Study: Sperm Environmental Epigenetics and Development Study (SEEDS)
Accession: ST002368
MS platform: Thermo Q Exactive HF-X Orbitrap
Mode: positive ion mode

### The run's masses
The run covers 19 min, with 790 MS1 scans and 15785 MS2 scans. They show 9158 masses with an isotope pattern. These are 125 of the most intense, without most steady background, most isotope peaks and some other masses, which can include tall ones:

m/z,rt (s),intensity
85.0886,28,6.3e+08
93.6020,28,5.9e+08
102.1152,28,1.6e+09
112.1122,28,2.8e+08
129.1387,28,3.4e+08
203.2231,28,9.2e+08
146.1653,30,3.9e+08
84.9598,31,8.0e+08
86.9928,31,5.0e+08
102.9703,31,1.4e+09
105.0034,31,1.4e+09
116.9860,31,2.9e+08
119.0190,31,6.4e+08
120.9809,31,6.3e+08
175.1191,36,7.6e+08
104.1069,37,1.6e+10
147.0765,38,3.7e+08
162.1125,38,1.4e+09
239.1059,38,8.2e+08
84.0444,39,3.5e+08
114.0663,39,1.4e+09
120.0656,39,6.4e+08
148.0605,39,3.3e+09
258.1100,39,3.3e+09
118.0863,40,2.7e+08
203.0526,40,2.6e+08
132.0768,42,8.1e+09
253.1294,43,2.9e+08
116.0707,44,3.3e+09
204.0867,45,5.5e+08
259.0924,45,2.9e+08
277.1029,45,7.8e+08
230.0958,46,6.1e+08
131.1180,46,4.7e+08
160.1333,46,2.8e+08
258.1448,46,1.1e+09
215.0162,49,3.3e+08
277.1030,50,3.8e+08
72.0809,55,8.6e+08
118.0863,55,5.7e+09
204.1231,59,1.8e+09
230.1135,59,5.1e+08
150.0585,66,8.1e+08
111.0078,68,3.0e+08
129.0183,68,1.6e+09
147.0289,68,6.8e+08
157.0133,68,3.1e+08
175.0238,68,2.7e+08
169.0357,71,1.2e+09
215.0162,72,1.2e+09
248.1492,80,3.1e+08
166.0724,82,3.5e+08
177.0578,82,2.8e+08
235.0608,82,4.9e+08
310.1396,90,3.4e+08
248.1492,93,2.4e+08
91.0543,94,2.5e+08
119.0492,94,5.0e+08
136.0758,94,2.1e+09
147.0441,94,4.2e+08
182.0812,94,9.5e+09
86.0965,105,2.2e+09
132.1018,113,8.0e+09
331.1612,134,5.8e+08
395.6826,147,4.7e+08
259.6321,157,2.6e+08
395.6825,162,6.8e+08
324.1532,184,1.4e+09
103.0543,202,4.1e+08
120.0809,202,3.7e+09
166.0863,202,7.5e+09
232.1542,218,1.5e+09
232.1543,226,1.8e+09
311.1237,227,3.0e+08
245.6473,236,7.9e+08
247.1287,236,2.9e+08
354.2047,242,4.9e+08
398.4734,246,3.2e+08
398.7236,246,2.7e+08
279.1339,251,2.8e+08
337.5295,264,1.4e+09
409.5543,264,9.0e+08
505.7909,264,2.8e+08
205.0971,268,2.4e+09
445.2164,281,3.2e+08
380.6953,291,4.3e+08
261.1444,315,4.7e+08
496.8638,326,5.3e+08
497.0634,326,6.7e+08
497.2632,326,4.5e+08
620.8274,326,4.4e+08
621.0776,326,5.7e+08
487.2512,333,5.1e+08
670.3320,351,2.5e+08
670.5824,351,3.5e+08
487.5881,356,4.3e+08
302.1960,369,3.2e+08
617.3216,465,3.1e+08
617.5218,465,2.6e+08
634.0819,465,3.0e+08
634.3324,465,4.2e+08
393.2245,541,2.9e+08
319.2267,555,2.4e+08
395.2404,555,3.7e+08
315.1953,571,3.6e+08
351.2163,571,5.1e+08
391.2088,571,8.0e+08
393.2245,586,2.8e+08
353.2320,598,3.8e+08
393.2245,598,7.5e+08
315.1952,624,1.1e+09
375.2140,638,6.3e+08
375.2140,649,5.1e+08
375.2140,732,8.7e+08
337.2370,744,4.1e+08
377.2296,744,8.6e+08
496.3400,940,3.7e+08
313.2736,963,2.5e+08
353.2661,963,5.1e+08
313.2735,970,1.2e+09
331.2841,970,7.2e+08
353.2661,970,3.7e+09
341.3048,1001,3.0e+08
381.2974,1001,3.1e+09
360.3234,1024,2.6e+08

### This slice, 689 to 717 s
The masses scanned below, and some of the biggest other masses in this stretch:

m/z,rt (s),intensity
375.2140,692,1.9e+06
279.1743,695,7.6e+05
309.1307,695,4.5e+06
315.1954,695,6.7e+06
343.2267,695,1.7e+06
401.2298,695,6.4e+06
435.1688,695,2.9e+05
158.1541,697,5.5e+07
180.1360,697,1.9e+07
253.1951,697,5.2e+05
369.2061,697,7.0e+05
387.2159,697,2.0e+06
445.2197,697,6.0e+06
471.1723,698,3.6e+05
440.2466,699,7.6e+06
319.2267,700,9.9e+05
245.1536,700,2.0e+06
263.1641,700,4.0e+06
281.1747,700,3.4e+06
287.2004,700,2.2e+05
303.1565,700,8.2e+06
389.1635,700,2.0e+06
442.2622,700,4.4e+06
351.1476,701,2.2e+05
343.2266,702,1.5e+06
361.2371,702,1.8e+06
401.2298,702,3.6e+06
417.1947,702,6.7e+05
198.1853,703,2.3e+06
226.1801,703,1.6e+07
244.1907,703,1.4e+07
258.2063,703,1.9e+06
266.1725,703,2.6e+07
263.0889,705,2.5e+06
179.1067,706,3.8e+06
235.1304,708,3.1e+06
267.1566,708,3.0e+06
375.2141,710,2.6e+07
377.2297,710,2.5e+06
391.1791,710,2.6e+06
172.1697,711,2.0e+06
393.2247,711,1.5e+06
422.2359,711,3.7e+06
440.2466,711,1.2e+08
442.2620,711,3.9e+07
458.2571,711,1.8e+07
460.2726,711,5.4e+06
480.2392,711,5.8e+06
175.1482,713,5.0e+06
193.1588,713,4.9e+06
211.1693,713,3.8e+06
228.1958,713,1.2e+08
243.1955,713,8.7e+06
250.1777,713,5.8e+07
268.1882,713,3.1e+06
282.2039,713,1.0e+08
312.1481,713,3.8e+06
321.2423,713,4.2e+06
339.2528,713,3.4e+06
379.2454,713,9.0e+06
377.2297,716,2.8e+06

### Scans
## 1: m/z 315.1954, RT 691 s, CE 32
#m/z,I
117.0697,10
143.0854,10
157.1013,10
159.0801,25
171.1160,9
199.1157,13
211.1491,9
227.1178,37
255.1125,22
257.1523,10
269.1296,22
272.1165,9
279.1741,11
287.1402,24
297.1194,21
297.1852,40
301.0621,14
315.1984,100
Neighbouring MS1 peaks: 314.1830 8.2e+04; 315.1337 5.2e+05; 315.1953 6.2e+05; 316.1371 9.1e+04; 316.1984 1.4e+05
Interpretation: Neutral losses: H2O to 297.1852, 2 H2O to 279.1741. Small ions: 157.1013 C12H13+, 143.0854 C11H11+, 117.0697 C9H9+.

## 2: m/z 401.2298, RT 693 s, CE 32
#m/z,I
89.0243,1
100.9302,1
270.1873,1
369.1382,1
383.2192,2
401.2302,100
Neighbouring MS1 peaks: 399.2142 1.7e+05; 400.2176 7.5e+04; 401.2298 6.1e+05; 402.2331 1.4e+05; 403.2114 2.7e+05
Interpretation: Best ion formula, uncertain: C22H34NaO5+. (p = 0.89).
Peaks: m/z 89.0243 C3H5O3+; m/z 383.2192 C22H32NaO4+ loss of H2O; m/z 401.2302 C22H34NaO5+ precursor

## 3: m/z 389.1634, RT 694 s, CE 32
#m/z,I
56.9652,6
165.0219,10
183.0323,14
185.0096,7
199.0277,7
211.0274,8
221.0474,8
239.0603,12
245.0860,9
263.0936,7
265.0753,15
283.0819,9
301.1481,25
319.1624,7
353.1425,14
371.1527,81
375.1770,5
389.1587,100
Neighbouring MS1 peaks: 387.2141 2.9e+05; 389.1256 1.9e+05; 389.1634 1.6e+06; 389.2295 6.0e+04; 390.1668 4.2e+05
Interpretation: Reads as metal adduct ion. (p = 0.59)

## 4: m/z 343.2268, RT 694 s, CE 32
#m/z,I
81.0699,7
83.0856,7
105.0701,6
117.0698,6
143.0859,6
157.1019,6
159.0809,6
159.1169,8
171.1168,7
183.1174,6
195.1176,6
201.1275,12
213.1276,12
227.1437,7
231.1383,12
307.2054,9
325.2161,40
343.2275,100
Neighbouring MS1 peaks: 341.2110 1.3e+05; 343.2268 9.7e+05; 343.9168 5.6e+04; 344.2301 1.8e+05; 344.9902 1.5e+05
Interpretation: The ion is C22H31O3+. (p = 0.99).
Peaks: m/z 81.0699 C6H9+; m/z 83.0856 C6H11+; m/z 105.0701 C8H9+; m/z 117.0698 C9H9+; m/z 143.0859 C11H11+; m/z 157.1019 C12H13+; m/z 159.0809 C11H11O+; m/z 159.1169 C12H15+; m/z 171.1168 C13H15+; m/z 183.1174 C14H15+; m/z 195.1176 C15H15+; m/z 201.1275 C14H17O+; m/z 213.1276 C15H17O+; m/z 227.1437 C16H19O+; m/z 231.1383 C15H19O2+; m/z 307.2054 C22H27O+ loss of 2 H2O; m/z 325.2161 C22H29O2+ loss of H2O; m/z 343.2275 C22H31O3+ precursor

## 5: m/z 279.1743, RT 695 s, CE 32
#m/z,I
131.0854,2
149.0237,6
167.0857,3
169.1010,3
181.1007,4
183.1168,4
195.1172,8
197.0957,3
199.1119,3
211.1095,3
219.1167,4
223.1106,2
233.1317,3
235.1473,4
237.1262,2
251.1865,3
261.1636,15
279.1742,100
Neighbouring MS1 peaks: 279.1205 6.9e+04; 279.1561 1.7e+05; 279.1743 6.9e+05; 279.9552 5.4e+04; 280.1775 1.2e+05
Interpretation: Tentatively the lipid FA 20:8 (C20H24O2, [M+H-H2O]+). (p = 0.53).
Peaks: m/z 131.0854 C10H11+; m/z 167.0857 C13H11+; m/z 169.1010 C13H13+; m/z 181.1007 C14H13+ loss of C6H10O; m/z 183.1168 C14H15+ loss of C6H8O; m/z 195.1172 C15H15+ loss of C5H8O; m/z 197.0957 C14H13O+ loss of C6H10; m/z 199.1119 C14H15O+ loss of C6H8; m/z 219.1167 C17H15+ loss of C3H8O; m/z 233.1317 C18H17+ loss of C2H6O; m/z 261.1636 C20H21+ loss of H2O; m/z 279.1742 C20H23O+ precursor

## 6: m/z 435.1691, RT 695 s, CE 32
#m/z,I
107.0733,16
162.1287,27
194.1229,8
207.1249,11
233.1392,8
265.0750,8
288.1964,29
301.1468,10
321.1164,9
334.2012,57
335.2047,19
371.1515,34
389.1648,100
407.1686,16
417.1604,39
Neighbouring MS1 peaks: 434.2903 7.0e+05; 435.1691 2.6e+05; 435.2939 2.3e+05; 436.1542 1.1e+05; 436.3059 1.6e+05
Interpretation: Neutral losses: CH2O2 to 389.1648. Tentative formulas, best first: C20H27N4O5S+, score 0.08.

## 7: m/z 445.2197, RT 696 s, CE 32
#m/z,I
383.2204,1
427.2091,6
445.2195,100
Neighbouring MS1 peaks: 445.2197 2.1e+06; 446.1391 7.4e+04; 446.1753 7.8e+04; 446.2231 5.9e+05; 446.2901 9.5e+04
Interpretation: Best ion formula, uncertain: C23H34NaO7+. (p = 0.82).
Peaks: m/z 383.2204 C22H32NaO4+ loss of CH2O3; m/z 427.2091 C23H32NaO6+ loss of H2O; m/z 445.2195 C23H34NaO7+ precursor

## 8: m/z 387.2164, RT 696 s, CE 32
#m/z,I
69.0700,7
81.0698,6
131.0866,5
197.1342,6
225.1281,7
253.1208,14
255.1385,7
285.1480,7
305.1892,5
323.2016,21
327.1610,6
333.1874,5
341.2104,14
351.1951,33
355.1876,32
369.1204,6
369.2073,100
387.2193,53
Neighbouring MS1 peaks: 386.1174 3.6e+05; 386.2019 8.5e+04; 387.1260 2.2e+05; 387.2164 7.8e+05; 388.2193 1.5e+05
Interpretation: Neutral losses: H2O to 369.2073, 2 H2O to 351.1951, CH2O2 to 341.2104, CH2O2 + H2O to 323.2016. Small ions: 81.0698 C6H9+, 69.0700 C5H9+.

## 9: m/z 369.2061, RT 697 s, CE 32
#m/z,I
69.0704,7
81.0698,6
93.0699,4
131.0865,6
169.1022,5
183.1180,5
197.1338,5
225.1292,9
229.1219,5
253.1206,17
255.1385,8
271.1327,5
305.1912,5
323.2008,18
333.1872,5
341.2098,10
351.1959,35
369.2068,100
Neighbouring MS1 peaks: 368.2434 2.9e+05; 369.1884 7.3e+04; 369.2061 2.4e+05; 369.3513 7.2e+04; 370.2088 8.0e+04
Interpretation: The ion is C23H29O4+. (p = 0.99).
Peaks: m/z 69.0704 C5H9+; m/z 81.0698 C6H9+; m/z 93.0699 C7H9+; m/z 131.0865 C10H11+; m/z 169.1022 C13H13+; m/z 183.1180 C14H15+; m/z 229.1219 C15H17O2+; m/z 255.1385 C17H19O2+; m/z 271.1327 C17H19O3+ loss of C6H10O; m/z 305.1912 C22H25O+ loss of CH2O2 + H2O; m/z 323.2008 C22H27O2+ loss of CH2O2; m/z 351.1959 C23H27O3+ loss of H2O; m/z 369.2068 C23H29O4+ precursor

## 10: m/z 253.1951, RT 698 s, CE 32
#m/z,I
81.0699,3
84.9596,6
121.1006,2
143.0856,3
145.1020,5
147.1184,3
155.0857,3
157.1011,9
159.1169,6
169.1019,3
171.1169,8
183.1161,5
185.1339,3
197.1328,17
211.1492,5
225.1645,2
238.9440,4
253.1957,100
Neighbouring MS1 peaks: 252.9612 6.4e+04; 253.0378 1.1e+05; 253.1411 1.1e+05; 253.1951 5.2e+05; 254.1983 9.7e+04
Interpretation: The ion is C19H25+. (p = 1.00).
Peaks: m/z 81.0699 C6H9+; m/z 121.1006 C9H13+; m/z 143.0856 C11H11+; m/z 145.1020 C11H13+; m/z 155.0857 C12H11+ loss of C7H14; m/z 157.1011 C12H13+ loss of C7H12; m/z 159.1169 C12H15+ loss of C7H10; m/z 169.1019 C13H13+ loss of C6H12; m/z 171.1169 C13H15+ loss of C6H10; m/z 183.1161 C14H15+ loss of C5H10; m/z 197.1328 C15H17+ loss of C4H8; m/z 211.1492 C16H19+ loss of C3H6; m/z 225.1645 C17H21+ loss of C2H4; m/z 253.1957 C19H25+ precursor

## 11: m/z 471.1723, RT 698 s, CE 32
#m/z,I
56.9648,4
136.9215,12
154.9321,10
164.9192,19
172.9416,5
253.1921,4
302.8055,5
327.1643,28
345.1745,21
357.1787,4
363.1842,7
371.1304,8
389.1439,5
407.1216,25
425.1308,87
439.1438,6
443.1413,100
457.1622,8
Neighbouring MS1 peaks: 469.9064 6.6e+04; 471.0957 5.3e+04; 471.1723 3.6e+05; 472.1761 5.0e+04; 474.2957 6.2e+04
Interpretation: Neutral losses: C2H4 to 443.1413, C2H6O to 425.1308.

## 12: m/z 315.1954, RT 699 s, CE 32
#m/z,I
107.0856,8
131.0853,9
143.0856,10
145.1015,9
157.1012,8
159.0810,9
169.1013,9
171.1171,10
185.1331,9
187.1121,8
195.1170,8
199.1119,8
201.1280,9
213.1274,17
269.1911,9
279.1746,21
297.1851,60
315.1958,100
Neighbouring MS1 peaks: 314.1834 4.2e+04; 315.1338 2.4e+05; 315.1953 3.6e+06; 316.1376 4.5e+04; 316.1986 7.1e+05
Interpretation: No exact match. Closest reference: Prostaglandin E2, CCCCCC(O)C=CC1C(O)CC(=O)C1CC=CCCCC(=O)O ([M+H-2H2O]+ 317.2111), shifted by -2.0157 (-H2). 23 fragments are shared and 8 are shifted. That gives C20H27O3+. Treat the relationship as a lead only.
Peaks: m/z 131.0853 C10H11+; m/z 143.0856 C11H11+; m/z 145.1015 C11H13+; m/z 157.1012 C12H13+; m/z 159.0810 C11H11O+; m/z 169.1013 C13H13+; m/z 185.1331 C14H17+; m/z 187.1121 C13H15O+; m/z 199.1119 C14H15O+; m/z 201.1280 C14H17O+; m/z 213.1274 C15H17O+; m/z 269.1911 C19H25O+ loss of CH2O2; m/z 279.1746 C20H23O+ loss of 2 H2O; m/z 297.1851 C20H25O2+ loss of H2O; m/z 315.1958 C20H27O3+ precursor

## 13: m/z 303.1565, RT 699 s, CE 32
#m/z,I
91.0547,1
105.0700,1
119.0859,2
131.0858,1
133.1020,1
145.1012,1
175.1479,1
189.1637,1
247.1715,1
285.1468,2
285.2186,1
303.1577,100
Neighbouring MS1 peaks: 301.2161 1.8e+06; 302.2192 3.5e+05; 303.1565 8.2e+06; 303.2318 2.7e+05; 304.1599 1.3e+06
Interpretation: Best ion formula, uncertain: C16H24NaO4+. (p = 0.82).
Peaks: m/z 91.0547 C7H7+; m/z 105.0700 C8H9+; m/z 119.0859 C9H11+; m/z 131.0858 C10H11+; m/z 133.1020 C10H13+; m/z 145.1012 C11H13+; m/z 175.1479 C13H19+; m/z 189.1637 C14H21+; m/z 285.1468 C16H22NaO3+ loss of H2O; m/z 303.1577 C16H24NaO4+ precursor

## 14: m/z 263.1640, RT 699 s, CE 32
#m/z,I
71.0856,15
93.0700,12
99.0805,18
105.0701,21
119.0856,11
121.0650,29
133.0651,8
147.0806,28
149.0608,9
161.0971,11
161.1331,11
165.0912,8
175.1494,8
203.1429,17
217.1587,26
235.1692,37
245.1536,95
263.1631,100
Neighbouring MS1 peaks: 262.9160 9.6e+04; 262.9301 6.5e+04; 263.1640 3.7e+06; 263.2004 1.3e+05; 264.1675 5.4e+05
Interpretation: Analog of Terrecyclic Acid (C=C1C(=O)CC2C3CCC(C(=O)O)C12CC3(C)C); mass difference +14.0157, +CH2. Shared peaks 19, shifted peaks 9. Ion C16H23O3+, neutral C16H22O3. Treat the relationship as a lead only.
Peaks: m/z 93.0700 C7H9+; m/z 105.0701 C8H9+; m/z 119.0856 C9H11+; m/z 133.0651 C9H9O+; m/z 147.0806 C10H11O+; m/z 161.0971 C11H13O+; m/z 161.1331 C12H17+; m/z 165.0912 C10H13O2+ loss of C6H10O; m/z 203.1429 C14H19O+ loss of C2H4O2; m/z 217.1587 C15H21O+ loss of CH2O2; m/z 235.1692 C15H23O2+ loss of CO; m/z 245.1536 C16H21O2+ loss of H2O; m/z 263.1631 C16H23O3+ precursor

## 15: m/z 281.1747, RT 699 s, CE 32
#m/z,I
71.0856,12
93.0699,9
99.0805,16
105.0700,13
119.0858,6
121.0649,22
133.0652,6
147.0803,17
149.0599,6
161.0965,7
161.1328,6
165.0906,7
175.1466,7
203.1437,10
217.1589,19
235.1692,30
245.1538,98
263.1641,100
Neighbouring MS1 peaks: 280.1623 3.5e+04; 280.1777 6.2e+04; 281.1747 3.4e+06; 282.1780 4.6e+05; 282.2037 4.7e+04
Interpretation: Level 3: related to the [M+H]+ ion of 9a-hydroxy-3,4a,5-trimethyl-5,6,7,8,8a,9-hexahydro-4H-benzo[f][1]benzofuran-2-one, CC1=C2CC3(C)C(C)CCCC3CC2(O)OC1=O, with +CH2O (+30.0106 Da). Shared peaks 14, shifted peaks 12. Likely C16H24O4, observed as [M+H]+. The link is tentative.
Peaks: m/z 93.0699 C7H9+; m/z 99.0805 C6H11O+; m/z 105.0700 C8H9+; m/z 119.0858 C9H11+; m/z 121.0649 C8H9O+; m/z 147.0803 C10H11O+; m/z 149.0599 C9H9O2+; m/z 161.0965 C11H13O+; m/z 161.1328 C12H17+; m/z 165.0906 C10H13O2+; m/z 217.1589 C15H21O+ loss of CH2O2 + H2O; m/z 235.1692 C15H23O2+ loss of CH2O2; m/z 245.1538 C16H21O2+ loss of 2 H2O; m/z 263.1641 C16H23O3+ loss of H2O

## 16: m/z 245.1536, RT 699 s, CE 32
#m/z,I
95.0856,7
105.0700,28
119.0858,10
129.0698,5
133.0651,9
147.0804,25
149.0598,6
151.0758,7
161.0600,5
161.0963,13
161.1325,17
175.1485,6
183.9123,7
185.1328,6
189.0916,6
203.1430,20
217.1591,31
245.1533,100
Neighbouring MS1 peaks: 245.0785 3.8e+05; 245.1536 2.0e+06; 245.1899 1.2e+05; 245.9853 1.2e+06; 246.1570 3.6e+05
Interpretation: Appears at about the same time as scan 15, and the two masses fit one molecule, C16H24O4, as [M+H]+ there and [M+H-2H2O]+ here. The ion is then C16H21O2+.
Peaks: m/z 95.0856 C7H11+; m/z 105.0700 C8H9+; m/z 119.0858 C9H11+; m/z 129.0698 C10H9+; m/z 133.0651 C9H9O+; m/z 147.0804 C10H11O+ loss of C6H10O; m/z 149.0598 C9H9O2+ loss of C7H12; m/z 151.0758 C9H11O2+ loss of C7H10; m/z 161.0600 C10H9O2+ loss of C6H12; m/z 161.0963 C11H13O+ loss of C5H8O; m/z 161.1325 C12H17+ loss of C4H4O2; m/z 175.1485 C13H19+ loss of C3H2O2; m/z 185.1328 C14H17+ loss of C2H4O2; m/z 189.0916 C12H13O2+ loss of C4H8; m/z 203.1430 C14H19O+ loss of C2H2O; m/z 217.1591 C15H21O+ loss of CO; m/z 245.1533 C16H21O2+ precursor

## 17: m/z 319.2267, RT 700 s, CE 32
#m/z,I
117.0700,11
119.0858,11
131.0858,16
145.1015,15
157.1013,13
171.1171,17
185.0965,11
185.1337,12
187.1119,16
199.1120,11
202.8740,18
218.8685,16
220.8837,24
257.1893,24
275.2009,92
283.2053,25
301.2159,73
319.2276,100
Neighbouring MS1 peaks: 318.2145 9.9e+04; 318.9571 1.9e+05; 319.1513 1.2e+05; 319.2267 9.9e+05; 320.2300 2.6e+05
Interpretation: The ion is C20H31O3+. This scan alone may not settle the call. (p = 0.95).
Peaks: m/z 117.0700 C9H9+; m/z 119.0858 C9H11+; m/z 131.0858 C10H11+; m/z 145.1015 C11H13+; m/z 157.1013 C12H13+; m/z 171.1171 C13H15+; m/z 187.1119 C13H15O+; m/z 257.1893 C18H25O+ loss of C2H6O2; m/z 275.2009 C18H27O2+ loss of C2H4O; m/z 283.2053 C20H27O+ loss of 2 H2O; m/z 301.2159 C20H29O2+ loss of H2O; m/z 319.2276 C20H31O3+ precursor

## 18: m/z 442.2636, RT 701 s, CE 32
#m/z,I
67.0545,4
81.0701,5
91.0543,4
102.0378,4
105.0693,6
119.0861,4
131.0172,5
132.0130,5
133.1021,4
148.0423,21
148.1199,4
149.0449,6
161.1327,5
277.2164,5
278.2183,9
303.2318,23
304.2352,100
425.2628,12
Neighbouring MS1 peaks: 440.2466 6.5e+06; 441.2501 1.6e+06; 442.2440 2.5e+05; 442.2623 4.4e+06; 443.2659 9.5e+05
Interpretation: The ion is C23H40NO5S+. This scan alone may not settle the call. Some main peaks are unassigned, so the spectrum may be mixed.

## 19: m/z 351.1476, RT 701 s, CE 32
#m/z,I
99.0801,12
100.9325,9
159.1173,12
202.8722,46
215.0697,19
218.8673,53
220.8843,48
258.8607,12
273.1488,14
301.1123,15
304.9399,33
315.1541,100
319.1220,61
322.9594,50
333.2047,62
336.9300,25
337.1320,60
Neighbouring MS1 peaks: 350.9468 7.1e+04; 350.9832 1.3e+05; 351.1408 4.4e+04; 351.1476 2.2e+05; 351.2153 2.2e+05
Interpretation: Neutral losses: CH4O to 319.1220. Small ions: 159.1173 C12H15+, 99.0801 C6H11O+. The spectrum may be mixed.

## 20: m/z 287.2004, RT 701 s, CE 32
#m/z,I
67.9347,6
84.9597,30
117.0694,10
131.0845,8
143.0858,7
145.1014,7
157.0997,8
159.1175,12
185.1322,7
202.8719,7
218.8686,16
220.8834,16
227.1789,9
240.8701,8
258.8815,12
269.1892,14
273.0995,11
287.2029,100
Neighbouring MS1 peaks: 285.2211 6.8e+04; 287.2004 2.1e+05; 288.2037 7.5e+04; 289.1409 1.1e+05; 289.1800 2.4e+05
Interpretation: Neutral losses: H2O to 269.1892, C2H4O2 to 227.1789. Small ions: 159.1175 C12H15+, 145.1014 C11H13+, 143.0858 C11H11+, 117.0694 C9H9+.

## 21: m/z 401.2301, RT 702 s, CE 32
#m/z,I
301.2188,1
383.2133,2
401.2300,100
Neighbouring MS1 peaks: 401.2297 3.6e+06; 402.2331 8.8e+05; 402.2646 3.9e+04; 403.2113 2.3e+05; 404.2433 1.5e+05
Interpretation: Best ion formula, uncertain: C22H34NaO5+. This scan alone may not settle the call.

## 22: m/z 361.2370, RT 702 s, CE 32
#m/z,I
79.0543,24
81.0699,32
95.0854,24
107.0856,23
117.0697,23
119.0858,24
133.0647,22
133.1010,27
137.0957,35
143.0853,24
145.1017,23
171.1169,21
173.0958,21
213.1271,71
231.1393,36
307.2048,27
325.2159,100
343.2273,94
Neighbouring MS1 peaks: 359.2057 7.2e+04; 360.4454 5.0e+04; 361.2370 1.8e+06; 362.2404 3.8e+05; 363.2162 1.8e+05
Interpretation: The ion is C22H33O4+. (p = 1.00).
Peaks: m/z 79.0543 C6H7+; m/z 81.0699 C6H9+; m/z 95.0854 C7H11+; m/z 107.0856 C8H11+; m/z 117.0697 C9H9+; m/z 119.0858 C9H11+; m/z 133.0647 C9H9O+; m/z 133.1010 C10H13+; m/z 137.0957 C9H13O+; m/z 143.0853 C11H11+; m/z 145.1017 C11H13+; m/z 171.1169 C13H15+; m/z 173.0958 C12H13O+; m/z 213.1271 C15H17O+; m/z 307.2048 C22H27O+ loss of 3 H2O; m/z 325.2159 C22H29O2+ loss of 2 H2O; m/z 343.2273 C22H31O3+ loss of H2O

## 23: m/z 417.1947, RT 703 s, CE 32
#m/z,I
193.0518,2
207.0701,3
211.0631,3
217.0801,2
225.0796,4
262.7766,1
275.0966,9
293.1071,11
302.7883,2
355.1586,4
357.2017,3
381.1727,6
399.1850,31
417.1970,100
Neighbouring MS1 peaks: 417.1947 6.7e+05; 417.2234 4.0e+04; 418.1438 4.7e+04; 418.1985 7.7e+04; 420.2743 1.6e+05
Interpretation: Neutral losses: H2O to 399.1850, 2 H2O to 381.1727.

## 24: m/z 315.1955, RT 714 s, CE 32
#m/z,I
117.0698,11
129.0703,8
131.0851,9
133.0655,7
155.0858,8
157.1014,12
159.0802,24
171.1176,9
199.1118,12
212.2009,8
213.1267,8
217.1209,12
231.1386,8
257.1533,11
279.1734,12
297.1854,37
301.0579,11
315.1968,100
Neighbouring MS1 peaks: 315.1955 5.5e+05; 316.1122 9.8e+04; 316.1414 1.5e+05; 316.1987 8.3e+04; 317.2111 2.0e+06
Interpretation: The ion is C20H27O3+. May be an in-source fragment. (p = 1.00).
Peaks: m/z 117.0698 C9H9+; m/z 129.0703 C10H9+; m/z 131.0851 C10H11+; m/z 133.0655 C9H9O+; m/z 155.0858 C12H11+; m/z 157.1014 C12H13+; m/z 159.0802 C11H11O+; m/z 171.1176 C13H15+; m/z 199.1118 C14H15O+; m/z 213.1267 C15H17O+; m/z 231.1386 C15H19O2+ loss of C5H8O; m/z 257.1533 C17H21O2+ loss of C3H6O; m/z 297.1854 C20H25O2+ loss of H2O; m/z 315.1968 C20H27O3+ precursor

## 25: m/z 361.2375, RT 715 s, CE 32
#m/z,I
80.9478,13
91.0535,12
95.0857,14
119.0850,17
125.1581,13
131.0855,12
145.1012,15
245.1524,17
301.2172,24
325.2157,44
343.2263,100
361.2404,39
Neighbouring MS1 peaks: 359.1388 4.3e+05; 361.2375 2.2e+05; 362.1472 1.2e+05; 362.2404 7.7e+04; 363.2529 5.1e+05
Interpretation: The ion is C22H33O4+. (p = 0.99).
Peaks: m/z 91.0535 C7H7+; m/z 95.0857 C7H11+; m/z 119.0850 C9H11+; m/z 131.0855 C10H11+; m/z 145.1012 C11H13+; m/z 301.2172 C20H29O2+ loss of C2H4O2; m/z 325.2157 C22H29O2+ loss of 2 H2O; m/z 343.2263 C22H31O3+ loss of H2O; m/z 361.2404 C22H33O4+ precursor

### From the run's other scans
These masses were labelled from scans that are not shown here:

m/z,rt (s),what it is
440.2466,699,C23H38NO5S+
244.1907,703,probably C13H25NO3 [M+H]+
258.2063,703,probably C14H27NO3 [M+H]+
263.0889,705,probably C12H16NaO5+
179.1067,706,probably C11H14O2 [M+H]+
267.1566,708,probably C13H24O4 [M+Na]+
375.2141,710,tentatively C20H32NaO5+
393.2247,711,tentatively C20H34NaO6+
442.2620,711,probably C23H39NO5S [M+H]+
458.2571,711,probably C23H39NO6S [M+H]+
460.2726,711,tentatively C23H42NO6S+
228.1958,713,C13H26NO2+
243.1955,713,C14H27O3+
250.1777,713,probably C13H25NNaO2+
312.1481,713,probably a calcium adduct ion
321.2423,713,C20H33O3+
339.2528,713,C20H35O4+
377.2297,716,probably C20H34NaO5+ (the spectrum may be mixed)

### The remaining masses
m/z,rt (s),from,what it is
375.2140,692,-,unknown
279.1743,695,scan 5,"tentatively FA 20:8, C20H24O2 [M+H-H2O]+"
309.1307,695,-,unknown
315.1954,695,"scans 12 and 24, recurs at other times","C20H27O3+ (perhaps background, or a peak's tail)"
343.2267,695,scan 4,C22H31O3+
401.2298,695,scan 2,tentatively C22H34NaO5+
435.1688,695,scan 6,unknown
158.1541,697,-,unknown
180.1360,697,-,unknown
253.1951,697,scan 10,C19H25+
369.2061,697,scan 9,C23H29O4+
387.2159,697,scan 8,unknown
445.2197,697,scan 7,tentatively C23H34NaO7+
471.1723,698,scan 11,unknown
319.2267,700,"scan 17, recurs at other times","probably C20H31O3+ (perhaps background, or a peak's tail)"
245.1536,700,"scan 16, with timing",probably [M+H-2H2O]+ of the molecule that gives 281.1747 (C16H24O4)
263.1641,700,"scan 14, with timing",probably [M+H-H2O]+ of the molecule that gives 281.1747 (C16H24O4)
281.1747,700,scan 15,probably C16H24O4 [M+H]+
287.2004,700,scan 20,unknown
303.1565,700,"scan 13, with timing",probably [M+Na]+ of the molecule that gives 281.1747 (C16H24O4)
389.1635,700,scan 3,probably a metal adduct ion
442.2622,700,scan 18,probably C23H40NO5S+ (the spectrum may be mixed)
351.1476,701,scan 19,unknown
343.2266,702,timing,probably an in-source fragment of the molecule that gives 361.2371 (C22H33O4+)
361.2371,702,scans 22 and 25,C22H33O4+
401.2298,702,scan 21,tentatively C22H34NaO5+
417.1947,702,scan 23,unknown
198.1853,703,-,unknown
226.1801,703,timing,probably [M+H-H2O]+ of the molecule that gives 244.1907 (C13H25NO3)
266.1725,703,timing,probably [M+Na]+ of the molecule that gives 244.1907 (C13H25NO3)
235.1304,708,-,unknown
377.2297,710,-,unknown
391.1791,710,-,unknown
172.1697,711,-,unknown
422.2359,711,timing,probably [M+H-2H2O]+ of the molecule that gives 458.2571 (C23H39NO6S)
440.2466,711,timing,probably [M+H-H2O]+ of the molecule that gives 458.2571 (C23H39NO6S)
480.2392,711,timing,probably [M+Na]+ of the molecule that gives 458.2571 (C23H39NO6S)
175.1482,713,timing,probably [M+H-2H2O]+ of the molecule that gives 228.1958 (C13H22O2)
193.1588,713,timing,probably [M+H-H2O]+ of the molecule that gives 228.1958 (C13H22O2)
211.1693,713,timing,probably [M+H]+ of the molecule that gives 228.1958 (C13H22O2)
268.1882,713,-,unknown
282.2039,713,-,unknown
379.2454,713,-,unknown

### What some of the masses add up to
- At 700 s, 4 masses probably come from one molecule, C16H24O4: 281.1747 [M+H]+, 303.1565 [M+Na]+, 263.1641 [M+H-H2O]+ and 245.1536 [M+H-2H2O]+.
- At 703 s, 3 masses probably come from one molecule, C13H25NO3: 244.1907 [M+H]+, 266.1725 [M+Na]+ and 226.1801 [M+H-H2O]+.
- At 711 s, 4 masses probably come from one molecule, C23H39NO6S: 458.2571 [M+H]+, 480.2392 [M+Na]+, 440.2466 [M+H-H2O]+ and 422.2359 [M+H-2H2O]+.
- At 713 s, 4 masses probably come from one molecule, C13H22O2: 228.1958 [M+NH4]+, 211.1693 [M+H]+, 193.1588 [M+H-H2O]+ and 175.1482 [M+H-2H2O]+.